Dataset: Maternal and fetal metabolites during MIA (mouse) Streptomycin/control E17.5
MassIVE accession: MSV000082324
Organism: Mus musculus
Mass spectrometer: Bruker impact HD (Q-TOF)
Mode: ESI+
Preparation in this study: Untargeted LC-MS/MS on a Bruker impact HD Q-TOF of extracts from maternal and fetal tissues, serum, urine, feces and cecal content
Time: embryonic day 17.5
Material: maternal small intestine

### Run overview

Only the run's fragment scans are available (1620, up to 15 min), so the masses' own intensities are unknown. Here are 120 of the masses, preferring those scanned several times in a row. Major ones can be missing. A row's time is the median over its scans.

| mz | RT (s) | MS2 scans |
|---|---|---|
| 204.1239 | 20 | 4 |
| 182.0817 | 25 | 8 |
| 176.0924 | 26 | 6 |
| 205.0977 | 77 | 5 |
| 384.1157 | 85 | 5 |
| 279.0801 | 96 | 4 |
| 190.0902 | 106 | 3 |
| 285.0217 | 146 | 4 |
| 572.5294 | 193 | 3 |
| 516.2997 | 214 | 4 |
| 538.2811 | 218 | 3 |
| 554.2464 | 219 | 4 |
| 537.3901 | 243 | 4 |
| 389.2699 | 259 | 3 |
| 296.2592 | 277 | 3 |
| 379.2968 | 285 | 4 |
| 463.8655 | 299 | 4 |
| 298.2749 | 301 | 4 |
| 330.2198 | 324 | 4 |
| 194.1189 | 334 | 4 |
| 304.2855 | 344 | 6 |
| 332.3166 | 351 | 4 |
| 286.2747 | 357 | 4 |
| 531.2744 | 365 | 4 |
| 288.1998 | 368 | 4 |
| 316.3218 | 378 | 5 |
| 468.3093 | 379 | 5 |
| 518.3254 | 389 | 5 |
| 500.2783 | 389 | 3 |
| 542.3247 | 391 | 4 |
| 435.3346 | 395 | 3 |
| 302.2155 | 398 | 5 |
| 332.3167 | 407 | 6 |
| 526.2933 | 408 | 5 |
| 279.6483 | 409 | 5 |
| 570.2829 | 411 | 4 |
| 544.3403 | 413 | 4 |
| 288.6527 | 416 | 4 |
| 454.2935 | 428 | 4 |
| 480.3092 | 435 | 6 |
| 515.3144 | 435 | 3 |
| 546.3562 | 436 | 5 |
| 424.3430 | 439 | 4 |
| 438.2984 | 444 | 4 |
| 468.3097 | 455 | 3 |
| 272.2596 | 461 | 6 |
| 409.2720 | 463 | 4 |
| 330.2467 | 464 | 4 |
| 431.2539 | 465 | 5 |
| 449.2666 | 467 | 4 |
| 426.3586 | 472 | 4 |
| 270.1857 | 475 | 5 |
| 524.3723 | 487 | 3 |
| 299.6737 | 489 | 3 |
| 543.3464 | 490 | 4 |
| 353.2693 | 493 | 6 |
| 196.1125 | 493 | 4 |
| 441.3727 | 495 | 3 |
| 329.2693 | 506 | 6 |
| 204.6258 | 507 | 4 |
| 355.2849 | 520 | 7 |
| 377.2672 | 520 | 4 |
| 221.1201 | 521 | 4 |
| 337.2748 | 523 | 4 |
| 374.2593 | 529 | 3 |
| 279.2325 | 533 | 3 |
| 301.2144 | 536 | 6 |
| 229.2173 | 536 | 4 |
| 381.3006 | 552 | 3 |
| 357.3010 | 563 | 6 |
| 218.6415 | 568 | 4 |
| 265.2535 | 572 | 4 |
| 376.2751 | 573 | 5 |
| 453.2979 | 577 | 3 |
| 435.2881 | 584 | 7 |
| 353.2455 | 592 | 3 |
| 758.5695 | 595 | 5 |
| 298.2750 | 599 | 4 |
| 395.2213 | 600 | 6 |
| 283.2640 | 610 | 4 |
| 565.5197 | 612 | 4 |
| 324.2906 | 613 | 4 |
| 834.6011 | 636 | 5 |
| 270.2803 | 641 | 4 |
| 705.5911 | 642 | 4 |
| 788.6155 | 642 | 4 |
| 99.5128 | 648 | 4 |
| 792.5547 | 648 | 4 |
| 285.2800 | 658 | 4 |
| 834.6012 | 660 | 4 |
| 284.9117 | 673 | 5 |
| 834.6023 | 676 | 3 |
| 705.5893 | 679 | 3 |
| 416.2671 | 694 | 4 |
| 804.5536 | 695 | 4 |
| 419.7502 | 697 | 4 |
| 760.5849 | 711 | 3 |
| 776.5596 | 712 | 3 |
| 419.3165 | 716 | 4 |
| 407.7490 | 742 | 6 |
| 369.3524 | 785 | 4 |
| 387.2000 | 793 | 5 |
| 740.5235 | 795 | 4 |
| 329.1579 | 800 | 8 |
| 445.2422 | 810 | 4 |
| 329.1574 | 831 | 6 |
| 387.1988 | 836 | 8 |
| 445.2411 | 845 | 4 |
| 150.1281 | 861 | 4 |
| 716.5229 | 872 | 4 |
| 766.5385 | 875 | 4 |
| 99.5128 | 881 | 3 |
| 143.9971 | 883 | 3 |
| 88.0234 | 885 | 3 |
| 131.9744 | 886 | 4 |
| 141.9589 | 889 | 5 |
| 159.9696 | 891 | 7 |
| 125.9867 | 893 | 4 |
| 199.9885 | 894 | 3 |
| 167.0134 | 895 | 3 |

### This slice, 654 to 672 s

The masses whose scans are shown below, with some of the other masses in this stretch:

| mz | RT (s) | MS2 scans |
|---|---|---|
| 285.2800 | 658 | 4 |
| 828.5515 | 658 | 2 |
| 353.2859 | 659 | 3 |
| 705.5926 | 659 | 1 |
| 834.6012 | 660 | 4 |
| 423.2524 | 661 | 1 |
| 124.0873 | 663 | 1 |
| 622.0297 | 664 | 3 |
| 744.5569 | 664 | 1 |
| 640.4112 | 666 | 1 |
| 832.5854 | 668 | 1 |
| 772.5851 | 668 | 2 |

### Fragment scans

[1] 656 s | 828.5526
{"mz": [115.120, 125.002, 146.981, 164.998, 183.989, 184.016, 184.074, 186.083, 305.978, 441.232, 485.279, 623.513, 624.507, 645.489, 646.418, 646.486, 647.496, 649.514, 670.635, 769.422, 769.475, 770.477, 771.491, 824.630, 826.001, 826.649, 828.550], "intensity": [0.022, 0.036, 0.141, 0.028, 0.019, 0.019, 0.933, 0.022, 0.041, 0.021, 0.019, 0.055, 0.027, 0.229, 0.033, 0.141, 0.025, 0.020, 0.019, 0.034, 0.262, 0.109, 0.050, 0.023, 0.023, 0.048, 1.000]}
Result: Ion formula probably C46H80NNaO8P+. (p = 0.89).
Peak formulas, by exact mass:
m/z 828.550 C46H80NNaO8P+ precursor
m/z 771.491 C43H73NaO8P+ loss of C3H7N
m/z 769.475 C43H71NaO8P+ loss of C3H9N
m/z 305.978 C10H6NNaO7P+

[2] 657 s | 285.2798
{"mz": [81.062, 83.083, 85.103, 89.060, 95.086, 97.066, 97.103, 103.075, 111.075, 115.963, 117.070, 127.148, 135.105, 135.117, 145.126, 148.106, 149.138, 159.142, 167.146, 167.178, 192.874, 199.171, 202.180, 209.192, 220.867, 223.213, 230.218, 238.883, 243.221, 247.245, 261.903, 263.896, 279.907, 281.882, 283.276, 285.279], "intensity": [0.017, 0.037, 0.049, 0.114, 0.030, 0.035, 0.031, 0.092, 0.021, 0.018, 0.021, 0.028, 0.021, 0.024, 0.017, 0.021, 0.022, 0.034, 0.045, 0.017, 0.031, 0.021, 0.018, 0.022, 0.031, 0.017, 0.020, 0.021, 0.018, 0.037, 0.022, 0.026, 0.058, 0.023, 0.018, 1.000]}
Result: Ion formula C18H37O2+; adduct and structure open.

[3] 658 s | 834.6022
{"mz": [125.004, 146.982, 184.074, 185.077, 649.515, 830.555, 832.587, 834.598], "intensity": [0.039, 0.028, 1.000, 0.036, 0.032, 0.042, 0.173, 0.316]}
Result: Lipid PC 40:6 (C48H84NO8P, [M+H]+); chains and positions are not fixed. (p = 0.97).
Peak formulas, by exact mass:
m/z 834.598 C48H85NO8P+ precursor
m/z 184.074 C5H15NO4P+

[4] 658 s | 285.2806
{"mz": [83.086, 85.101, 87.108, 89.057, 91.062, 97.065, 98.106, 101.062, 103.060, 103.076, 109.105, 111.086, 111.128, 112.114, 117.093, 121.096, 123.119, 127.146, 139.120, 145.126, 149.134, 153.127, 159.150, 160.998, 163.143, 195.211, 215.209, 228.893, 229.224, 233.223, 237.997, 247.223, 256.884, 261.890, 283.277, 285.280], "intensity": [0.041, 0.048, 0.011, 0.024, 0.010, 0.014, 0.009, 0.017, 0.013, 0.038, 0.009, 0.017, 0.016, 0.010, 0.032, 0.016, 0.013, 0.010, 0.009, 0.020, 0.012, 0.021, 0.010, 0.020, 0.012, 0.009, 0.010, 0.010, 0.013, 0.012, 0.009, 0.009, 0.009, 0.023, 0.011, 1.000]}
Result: Ion formula probably C18H37O2+.

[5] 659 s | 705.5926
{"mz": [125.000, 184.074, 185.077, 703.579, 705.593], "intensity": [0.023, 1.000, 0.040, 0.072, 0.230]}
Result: Fragments are those of a sphingomyelin. Mass fits SM 34:0;O2, C39H81N2O6P, as [M+H]+. Sum composition; the individual chains are not resolved.
Peak formulas, by exact mass:
m/z 705.593 C39H82N2O6P+ precursor
m/z 184.074 C5H15NO4P+

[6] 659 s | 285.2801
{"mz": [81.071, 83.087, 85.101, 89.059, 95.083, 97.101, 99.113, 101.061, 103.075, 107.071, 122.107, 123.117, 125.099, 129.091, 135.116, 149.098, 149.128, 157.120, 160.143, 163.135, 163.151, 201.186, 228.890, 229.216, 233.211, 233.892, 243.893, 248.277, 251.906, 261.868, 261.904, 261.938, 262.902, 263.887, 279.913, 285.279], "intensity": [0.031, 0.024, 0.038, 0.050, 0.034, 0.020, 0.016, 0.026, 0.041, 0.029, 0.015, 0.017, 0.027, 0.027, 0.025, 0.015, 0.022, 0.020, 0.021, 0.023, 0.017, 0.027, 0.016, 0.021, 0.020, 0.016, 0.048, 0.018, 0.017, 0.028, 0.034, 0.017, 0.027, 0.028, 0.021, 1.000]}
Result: Ion formula probably C18H37O2+.

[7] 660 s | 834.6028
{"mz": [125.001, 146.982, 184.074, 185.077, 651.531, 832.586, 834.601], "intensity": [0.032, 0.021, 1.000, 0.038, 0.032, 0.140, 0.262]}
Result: Lipid PC 40:6 (C48H84NO8P, [M+H]+); chains and positions are not fixed. (p = 0.97).
Peak formulas, by exact mass:
m/z 834.601 C48H85NO8P+ precursor
m/z 184.074 C5H15NO4P+

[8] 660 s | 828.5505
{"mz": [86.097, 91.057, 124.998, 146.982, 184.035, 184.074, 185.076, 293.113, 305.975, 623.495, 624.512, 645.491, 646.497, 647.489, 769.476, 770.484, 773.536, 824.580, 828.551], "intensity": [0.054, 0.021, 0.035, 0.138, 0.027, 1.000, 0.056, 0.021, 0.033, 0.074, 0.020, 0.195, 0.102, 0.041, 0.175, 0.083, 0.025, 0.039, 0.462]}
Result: Ion formula probably C46H80NNaO8P+. (p = 0.89). Likely class: Glycerophospholipids.
Peak formulas, by exact mass:
m/z 828.551 C46H80NNaO8P+ precursor
m/z 769.476 C43H71NaO8P+ loss of C3H9N
m/z 645.491 C43H65O4+
m/z 146.982 C2H5NaO4P+
m/z 86.097 C5H12N+

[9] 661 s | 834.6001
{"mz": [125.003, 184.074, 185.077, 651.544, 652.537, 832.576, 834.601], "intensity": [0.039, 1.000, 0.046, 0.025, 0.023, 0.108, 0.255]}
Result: Level 3: PC 40:6 | C48H84NO8P | [M+H]+.
Peak formulas, by exact mass:
m/z 834.601 C48H85NO8P+ precursor
m/z 184.074 C5H15NO4P+

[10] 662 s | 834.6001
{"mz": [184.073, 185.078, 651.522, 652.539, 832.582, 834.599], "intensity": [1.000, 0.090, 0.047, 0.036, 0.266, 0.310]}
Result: Level 3: PC 40:6 | C48H84NO8P | [M+H]+. Sum composition; the individual chains are not resolved.
Peak formulas, by exact mass:
m/z 834.599 C48H85NO8P+ precursor
m/z 184.073 C5H15NO4P+

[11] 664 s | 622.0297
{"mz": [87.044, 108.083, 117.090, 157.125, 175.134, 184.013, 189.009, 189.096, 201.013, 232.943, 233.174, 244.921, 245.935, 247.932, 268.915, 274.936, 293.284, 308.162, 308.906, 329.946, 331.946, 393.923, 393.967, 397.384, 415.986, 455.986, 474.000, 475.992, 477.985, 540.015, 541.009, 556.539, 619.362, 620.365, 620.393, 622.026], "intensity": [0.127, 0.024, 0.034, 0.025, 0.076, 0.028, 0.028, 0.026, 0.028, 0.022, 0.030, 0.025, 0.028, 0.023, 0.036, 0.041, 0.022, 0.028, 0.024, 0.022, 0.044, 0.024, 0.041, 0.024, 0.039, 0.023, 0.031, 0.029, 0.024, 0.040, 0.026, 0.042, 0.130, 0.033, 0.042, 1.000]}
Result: Low-mass fragments fit 87.044 C4H7O2+. Formula: undetermined. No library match.

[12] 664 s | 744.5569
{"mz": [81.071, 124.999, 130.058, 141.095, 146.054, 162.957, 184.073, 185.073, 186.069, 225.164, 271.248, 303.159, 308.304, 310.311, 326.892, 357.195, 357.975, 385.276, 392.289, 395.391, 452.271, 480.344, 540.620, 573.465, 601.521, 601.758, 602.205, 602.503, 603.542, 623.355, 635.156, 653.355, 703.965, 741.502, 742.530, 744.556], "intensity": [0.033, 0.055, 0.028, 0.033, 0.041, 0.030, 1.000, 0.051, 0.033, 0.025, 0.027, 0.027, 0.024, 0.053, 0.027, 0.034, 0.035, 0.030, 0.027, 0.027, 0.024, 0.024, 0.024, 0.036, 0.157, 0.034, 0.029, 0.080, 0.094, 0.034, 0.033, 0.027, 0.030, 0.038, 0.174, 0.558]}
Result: Ion formula C41H79NO8P+; adduct and structure open. (p = 0.91).
Peak formulas, by exact mass:
m/z 744.556 C41H79NO8P+ precursor
m/z 601.521 C39H69O4+
m/z 310.311 C20H40NO+
m/z 184.073 C5H15NO4P+
m/z 124.999 C2H6O4P+

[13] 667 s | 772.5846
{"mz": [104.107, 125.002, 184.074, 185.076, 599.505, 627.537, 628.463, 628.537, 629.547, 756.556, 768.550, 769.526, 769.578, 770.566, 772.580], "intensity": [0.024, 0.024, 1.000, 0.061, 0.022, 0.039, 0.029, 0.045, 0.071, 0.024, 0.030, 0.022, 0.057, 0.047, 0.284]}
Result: Ion formula C43H83NO8P+; adduct and structure open. (p = 1.00).
Peak formulas, by exact mass:
m/z 772.580 C43H83NO8P+ precursor
m/z 184.074 C5H15NO4P+

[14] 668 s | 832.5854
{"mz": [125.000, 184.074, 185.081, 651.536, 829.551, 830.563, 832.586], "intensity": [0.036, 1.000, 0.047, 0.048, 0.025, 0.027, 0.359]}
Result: phosphatidylcholine; PC 40:7; C48H82NO8P; [M+H]+.
Peak formulas, by exact mass:
m/z 832.586 C48H83NO8P+ precursor
m/z 185.081 C9H13O4+
m/z 184.074 C5H15NO4P+

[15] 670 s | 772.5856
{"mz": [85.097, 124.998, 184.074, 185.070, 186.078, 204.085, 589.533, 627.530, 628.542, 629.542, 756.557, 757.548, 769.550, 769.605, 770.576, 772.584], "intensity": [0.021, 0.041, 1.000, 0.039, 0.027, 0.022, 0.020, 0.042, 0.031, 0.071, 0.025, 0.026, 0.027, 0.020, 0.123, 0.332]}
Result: Ion formula C43H83NO8P+; adduct and structure open. (p = 1.00). Likely class: Glycerophospholipids.
Peak formulas, by exact mass:
m/z 772.584 C43H83NO8P+ precursor
m/z 184.074 C5H15NO4P+

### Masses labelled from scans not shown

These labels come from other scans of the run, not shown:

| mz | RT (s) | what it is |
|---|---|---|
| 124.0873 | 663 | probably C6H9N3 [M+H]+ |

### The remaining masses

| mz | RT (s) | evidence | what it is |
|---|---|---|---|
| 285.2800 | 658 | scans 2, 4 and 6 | probably C18H37O2+ |
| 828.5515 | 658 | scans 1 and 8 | tentatively C46H80NNaO8P+ |
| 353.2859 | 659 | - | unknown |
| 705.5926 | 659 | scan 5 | SM 34:0;O2, C39H81N2O6P [M+H]+ |
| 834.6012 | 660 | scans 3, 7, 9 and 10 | PC 40:6, C48H84NO8P [M+H]+ |
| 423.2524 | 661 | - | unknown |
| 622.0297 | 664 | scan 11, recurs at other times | unknown (perhaps background, or a peak's tail) |
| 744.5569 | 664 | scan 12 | C41H79NO8P+ |
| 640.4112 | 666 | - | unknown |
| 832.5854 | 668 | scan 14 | PC 40:7, C48H82NO8P [M+H]+ |
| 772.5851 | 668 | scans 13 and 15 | C43H83NO8P+ |